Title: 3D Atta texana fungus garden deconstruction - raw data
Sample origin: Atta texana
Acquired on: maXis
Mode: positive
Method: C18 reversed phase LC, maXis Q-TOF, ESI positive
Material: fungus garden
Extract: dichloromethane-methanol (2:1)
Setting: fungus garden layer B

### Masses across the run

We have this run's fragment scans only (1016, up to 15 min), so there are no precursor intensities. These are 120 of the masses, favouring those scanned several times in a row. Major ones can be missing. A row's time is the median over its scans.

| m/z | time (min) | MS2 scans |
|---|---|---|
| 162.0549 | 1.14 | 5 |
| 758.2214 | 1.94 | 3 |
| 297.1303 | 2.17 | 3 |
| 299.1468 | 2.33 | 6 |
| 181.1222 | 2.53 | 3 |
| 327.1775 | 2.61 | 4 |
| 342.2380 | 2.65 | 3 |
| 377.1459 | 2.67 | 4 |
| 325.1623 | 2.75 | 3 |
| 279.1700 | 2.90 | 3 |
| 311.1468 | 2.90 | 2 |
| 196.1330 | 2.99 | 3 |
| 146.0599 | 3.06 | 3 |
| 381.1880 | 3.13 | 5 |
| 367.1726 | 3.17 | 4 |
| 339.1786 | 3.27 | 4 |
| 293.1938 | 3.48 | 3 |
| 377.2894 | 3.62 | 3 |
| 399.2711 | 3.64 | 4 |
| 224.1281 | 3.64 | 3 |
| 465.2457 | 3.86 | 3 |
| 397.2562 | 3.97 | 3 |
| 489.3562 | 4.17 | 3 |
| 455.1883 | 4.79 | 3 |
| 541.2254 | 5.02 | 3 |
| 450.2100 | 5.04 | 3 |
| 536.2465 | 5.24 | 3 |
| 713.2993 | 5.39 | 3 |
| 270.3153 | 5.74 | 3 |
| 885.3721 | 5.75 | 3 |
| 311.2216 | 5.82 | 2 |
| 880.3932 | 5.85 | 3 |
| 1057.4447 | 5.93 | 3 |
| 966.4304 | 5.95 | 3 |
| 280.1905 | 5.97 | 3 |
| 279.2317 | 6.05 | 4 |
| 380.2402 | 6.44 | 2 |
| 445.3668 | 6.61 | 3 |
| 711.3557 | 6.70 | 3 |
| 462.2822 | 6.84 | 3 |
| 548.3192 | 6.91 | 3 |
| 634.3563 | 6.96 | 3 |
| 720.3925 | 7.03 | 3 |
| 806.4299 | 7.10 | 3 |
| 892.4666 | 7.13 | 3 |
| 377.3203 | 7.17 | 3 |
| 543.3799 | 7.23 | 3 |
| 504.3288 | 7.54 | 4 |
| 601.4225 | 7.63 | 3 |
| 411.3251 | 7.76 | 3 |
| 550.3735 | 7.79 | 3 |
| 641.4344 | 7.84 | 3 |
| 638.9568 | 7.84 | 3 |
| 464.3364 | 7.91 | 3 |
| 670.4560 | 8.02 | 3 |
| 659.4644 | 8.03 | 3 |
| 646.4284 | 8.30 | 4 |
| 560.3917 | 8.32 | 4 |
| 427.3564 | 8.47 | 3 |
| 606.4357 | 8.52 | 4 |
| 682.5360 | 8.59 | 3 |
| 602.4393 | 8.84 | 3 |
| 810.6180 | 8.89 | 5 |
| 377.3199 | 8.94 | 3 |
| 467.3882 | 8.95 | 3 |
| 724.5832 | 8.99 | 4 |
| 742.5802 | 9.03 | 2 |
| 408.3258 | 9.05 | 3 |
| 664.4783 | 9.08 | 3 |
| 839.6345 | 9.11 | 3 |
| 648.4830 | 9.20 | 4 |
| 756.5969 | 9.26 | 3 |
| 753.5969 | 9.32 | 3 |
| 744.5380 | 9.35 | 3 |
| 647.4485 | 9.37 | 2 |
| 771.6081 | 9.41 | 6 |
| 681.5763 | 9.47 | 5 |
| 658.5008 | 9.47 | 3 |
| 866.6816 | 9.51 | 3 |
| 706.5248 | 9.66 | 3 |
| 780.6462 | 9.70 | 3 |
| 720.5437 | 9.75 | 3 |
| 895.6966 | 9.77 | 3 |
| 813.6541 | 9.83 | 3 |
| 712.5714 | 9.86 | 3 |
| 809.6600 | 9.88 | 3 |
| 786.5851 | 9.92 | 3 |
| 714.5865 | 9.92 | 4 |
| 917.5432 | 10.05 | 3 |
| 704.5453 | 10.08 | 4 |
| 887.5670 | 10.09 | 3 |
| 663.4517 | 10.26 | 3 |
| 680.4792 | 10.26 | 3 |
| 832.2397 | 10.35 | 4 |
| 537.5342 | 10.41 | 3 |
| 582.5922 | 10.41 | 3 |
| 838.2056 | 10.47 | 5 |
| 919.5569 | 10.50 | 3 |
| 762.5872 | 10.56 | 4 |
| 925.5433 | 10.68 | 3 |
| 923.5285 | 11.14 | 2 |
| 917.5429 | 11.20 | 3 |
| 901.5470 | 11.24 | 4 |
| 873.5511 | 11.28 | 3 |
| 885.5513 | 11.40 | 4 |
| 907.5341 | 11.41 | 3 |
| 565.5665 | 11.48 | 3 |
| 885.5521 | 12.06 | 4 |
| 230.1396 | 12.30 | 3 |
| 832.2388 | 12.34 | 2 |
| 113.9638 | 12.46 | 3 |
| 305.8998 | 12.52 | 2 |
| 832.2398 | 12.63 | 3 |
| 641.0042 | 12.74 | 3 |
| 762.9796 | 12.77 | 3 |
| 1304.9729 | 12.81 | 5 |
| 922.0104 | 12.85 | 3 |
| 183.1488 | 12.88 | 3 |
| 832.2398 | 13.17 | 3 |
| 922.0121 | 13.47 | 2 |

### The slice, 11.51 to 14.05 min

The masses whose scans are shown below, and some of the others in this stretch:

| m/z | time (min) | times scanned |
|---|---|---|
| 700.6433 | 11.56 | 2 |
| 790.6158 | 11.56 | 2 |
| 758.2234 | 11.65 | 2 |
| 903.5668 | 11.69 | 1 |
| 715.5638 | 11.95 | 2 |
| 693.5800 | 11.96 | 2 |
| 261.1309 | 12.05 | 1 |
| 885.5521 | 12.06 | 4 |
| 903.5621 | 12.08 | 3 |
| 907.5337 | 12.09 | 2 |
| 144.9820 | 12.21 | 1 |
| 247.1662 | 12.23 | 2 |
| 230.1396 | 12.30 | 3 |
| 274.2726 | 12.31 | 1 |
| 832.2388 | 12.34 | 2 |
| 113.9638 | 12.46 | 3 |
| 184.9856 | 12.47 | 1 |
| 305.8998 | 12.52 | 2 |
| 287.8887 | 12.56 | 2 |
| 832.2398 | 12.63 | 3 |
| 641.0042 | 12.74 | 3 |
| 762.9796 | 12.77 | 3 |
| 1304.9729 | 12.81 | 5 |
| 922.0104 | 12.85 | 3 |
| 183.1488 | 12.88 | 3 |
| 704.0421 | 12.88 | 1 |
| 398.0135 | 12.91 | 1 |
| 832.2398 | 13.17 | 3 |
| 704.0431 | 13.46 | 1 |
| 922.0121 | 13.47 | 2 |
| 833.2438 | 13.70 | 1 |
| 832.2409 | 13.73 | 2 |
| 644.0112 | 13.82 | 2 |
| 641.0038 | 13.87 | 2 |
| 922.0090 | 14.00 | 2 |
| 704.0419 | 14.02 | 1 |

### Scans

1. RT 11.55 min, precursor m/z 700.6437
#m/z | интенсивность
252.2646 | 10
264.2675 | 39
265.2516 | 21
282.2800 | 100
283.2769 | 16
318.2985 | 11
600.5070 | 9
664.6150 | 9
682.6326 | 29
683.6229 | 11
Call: Ion C42H86NO6+, likely [M+H]+ of C42H85NO6; structure open. Confidence 0.81. Class: Sphingolipids.
Peak assignments: m/z 264.2675 C18H34N+; m/z 265.2516 C18H33O+; m/z 282.2800 C18H36NO+; m/z 318.2985 C18H40NO3+; m/z 682.6326 C42H84NO5+ loss of H2O

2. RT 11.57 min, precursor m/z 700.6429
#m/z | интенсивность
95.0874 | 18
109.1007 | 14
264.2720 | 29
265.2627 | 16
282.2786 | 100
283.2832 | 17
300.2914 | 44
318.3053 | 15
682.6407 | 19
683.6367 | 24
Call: A weak lead: Cer 42:0;O5, C42H85NO6, [M+H]+.

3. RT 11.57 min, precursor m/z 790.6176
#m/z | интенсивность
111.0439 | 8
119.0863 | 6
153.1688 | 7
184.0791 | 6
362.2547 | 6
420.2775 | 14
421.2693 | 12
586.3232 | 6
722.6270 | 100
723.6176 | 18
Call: Low-mass fragments fit 119.0863 C9H11+, 111.0439 C6H7O2+.

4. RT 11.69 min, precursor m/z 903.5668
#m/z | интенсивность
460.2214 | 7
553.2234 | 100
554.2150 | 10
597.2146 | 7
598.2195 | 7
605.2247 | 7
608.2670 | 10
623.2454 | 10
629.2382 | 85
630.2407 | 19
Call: Best ion formula, uncertain: C55H75N4O7+. A better scan would help confirm this. Confidence 0.67.
Peak assignments: m/z 460.2214 C27H30N3O4+; m/z 553.2234 C34H33O7+; m/z 554.2150 C33H32NO7+; m/z 605.2247 C36H33N2O7+; m/z 608.2670 C37H38NO7+

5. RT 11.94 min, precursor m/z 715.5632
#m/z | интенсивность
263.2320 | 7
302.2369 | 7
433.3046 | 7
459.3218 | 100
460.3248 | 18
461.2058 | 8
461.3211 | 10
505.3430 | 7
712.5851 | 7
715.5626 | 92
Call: Best ion formula, uncertain: C46H76NaO4+. This ion alone may not settle the call. Confidence 0.76.
Peak assignments: m/z 459.3218 C30H44NaO2+; m/z 715.5626 C46H76NaO4+ precursor

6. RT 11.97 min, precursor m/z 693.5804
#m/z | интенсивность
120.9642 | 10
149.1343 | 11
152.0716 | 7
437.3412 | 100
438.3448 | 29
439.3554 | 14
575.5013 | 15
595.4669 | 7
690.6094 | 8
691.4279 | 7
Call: Best ion formula, uncertain: C46H77O4+. Confidence 0.67.
Peak assignments: m/z 437.3412 C30H45O2+; m/z 439.3554 C30H47O2+; m/z 575.5013 C37H67O4+ loss of C9H10

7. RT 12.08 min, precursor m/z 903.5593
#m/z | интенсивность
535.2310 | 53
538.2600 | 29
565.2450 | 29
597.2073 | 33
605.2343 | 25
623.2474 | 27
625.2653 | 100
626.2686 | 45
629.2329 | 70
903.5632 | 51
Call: Ion C55H75N4O7+, likely [M+H]+ of C55H74N4O7; structure open. Confidence 0.73. Class: Tetrapyrroles and derivatives. A better scan would help confirm this.
Chance of each structure for C55H74N4O7 [M+H]+: C=Cc1c(C)c2cc3nc(c4c5nc(cc6[nH]c(cc1[nH]2)c(C)c6CC)C(C)=C5C(=O)OC4(O)C(=O)OC)C(CCC(=O)OCC=C(C)CCCC(C)CCCC(C)CCCC(C)C)C3C (38%); none of these (62%)
Peak assignments: m/z 538.2600 C34H36NO5+; m/z 565.2450 C33H33N4O5+; m/z 623.2474 C35H35N4O7+; m/z 625.2653 C35H37N4O7+; m/z 903.5632 C55H75N4O7+ precursor

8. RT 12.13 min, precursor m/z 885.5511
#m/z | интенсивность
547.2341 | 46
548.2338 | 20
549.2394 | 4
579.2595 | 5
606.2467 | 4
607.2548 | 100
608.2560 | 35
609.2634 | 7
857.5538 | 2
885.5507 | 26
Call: Ion C55H73N4O6+, likely [M+H]+ of C55H72N4O6; structure open. Confidence 0.90. Class: Tetrapyrroles and derivatives.
Peak assignments: m/z 547.2341 C33H31N4O4+; m/z 579.2595 C34H35N4O5+; m/z 607.2548 C35H35N4O6+; m/z 885.5507 C55H73N4O6+ precursor

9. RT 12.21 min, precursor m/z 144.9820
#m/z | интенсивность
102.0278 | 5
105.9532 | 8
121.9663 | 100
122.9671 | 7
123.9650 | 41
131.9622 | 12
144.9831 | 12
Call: Reads as inorganic or metal-containing ion. Confidence 0.80.

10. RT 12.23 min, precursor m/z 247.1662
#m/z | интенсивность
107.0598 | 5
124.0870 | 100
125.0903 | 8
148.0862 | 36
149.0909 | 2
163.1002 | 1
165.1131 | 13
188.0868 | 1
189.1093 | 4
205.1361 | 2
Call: Best ion formula, uncertain: C12H19N6+. Confidence 0.74.
Peak assignments: m/z 107.0598 C6H7N2+ loss of C6H12N4; m/z 124.0870 C6H10N3+ loss of C6H9N3; m/z 148.0862 C8H10N3+ loss of C4H9N3; m/z 165.1131 C8H13N4+ loss of C4H6N2

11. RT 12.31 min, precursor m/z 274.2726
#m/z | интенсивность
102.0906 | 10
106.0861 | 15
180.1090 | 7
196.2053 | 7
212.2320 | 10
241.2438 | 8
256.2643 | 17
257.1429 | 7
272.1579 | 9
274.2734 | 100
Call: Best ion formula, uncertain: C16H36NO2+.

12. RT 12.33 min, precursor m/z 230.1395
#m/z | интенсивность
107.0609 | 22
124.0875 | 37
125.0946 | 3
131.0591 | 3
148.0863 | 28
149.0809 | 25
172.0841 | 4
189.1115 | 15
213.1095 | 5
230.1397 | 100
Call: Composition C12H16N5+; not identified further. Confidence 0.98. Class: Diazines. A better scan would help confirm this.
Peak assignments: m/z 107.0609 C6H7N2+ loss of C6H9N3; m/z 124.0875 C6H10N3+ loss of C6H6N2; m/z 148.0863 C8H10N3+ loss of C4H6N2

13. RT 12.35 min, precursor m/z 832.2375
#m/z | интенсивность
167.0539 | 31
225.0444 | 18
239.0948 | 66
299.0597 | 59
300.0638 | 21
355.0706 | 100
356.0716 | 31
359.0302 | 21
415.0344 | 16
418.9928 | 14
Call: Reads as siloxane background ion. Confidence 0.95.

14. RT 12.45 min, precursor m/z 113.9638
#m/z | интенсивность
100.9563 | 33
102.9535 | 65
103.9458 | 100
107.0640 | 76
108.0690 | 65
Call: Reads as inorganic or metal-containing ion. A better scan would help confirm this. Confidence 0.78.

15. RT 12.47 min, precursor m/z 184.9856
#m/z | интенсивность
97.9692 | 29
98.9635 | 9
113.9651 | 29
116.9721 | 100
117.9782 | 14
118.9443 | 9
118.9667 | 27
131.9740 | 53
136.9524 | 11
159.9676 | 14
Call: Reads as inorganic or metal-containing ion. Confidence 0.80.

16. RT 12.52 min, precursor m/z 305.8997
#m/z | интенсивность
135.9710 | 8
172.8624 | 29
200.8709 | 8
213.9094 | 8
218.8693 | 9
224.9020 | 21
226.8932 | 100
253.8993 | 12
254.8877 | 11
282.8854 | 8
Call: Reads as inorganic or metal-containing ion. Confidence 0.65.

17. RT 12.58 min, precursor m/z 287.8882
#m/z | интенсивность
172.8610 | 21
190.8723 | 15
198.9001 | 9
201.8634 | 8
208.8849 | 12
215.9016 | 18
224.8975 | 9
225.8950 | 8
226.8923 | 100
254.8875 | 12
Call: Reads as inorganic or metal-containing ion. Confidence 0.80.

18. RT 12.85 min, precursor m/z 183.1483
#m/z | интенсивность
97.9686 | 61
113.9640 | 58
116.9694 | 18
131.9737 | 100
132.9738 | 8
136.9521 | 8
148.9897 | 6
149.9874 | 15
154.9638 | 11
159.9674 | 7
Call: Reads as inorganic or metal-containing ion. Confidence 0.80.

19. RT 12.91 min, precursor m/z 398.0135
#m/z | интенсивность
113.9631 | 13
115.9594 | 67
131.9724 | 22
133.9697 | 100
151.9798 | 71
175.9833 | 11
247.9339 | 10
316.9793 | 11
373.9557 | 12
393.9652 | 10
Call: Reads as inorganic or metal-containing ion. Confidence 0.80.

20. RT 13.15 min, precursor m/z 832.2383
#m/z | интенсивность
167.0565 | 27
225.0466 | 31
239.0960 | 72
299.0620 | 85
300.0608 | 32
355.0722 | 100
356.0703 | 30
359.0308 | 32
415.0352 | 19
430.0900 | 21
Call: Reads as siloxane background ion. Confidence 0.95.

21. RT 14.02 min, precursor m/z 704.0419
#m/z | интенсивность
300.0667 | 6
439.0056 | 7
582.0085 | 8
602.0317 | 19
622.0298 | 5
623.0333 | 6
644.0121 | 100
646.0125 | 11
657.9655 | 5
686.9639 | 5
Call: Ion C19H22ClF3N3O20+; neutral C19H21ClF3N3O20, RDBE 9; structure open.
Peak assignments: m/z 644.0121 C18H18ClF3NO19+ loss of CH4N2O; m/z 646.0125 C17H18ClF3N2O19+•

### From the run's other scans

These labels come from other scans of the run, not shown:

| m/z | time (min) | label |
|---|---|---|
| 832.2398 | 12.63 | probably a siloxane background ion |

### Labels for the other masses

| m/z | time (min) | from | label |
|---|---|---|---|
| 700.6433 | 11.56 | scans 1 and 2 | tentatively Cer 42:0;O5, C42H85NO6 [M+H]+ |
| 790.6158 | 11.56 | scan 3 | unknown |
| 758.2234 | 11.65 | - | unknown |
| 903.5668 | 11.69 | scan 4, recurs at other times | tentatively C55H75N4O7+ (perhaps background, or a peak's tail) |
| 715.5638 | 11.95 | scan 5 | tentatively C46H76NaO4+ |
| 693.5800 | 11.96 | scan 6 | tentatively C46H77O4+ |
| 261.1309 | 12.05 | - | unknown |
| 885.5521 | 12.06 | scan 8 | probably C55H72N4O6 [M+H]+ |
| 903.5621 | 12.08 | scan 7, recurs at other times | probably C55H74N4O7 [M+H]+ (perhaps background, or a peak's tail) |
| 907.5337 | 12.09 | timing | probably [M+Na]+ of the molecule that gives 885.5521 (C55H72N4O6) |
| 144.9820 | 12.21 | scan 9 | probably an inorganic or metal-containing ion |
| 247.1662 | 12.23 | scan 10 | tentatively C12H19N6+ |
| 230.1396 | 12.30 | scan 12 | probably C12H16N5+ |
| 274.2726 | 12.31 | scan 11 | tentatively C16H36NO2+ |
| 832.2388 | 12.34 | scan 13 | probably a siloxane background ion |
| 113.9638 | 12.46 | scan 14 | probably an inorganic or metal-containing ion |
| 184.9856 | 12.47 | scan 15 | probably an inorganic or metal-containing ion |
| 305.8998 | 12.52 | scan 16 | probably an inorganic or metal-containing ion |
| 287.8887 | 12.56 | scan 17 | probably an inorganic or metal-containing ion |
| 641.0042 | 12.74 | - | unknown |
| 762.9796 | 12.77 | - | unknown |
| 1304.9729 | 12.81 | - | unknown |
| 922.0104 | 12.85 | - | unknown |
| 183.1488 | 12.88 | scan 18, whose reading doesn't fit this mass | unknown |
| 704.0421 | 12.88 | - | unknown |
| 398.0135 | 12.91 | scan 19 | probably an inorganic or metal-containing ion |
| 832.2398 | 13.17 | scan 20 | probably a siloxane background ion |
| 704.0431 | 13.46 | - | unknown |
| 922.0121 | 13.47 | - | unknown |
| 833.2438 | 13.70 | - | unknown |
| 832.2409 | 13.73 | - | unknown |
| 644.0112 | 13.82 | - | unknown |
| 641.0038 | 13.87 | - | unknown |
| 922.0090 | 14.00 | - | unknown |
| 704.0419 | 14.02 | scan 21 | C19H22ClF3N3O20+ |

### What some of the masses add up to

- At 12.06 min, 2 masses probably come from one molecule, C55H72N4O6: 885.5521 [M+H]+ and 907.5337 [M+Na]+.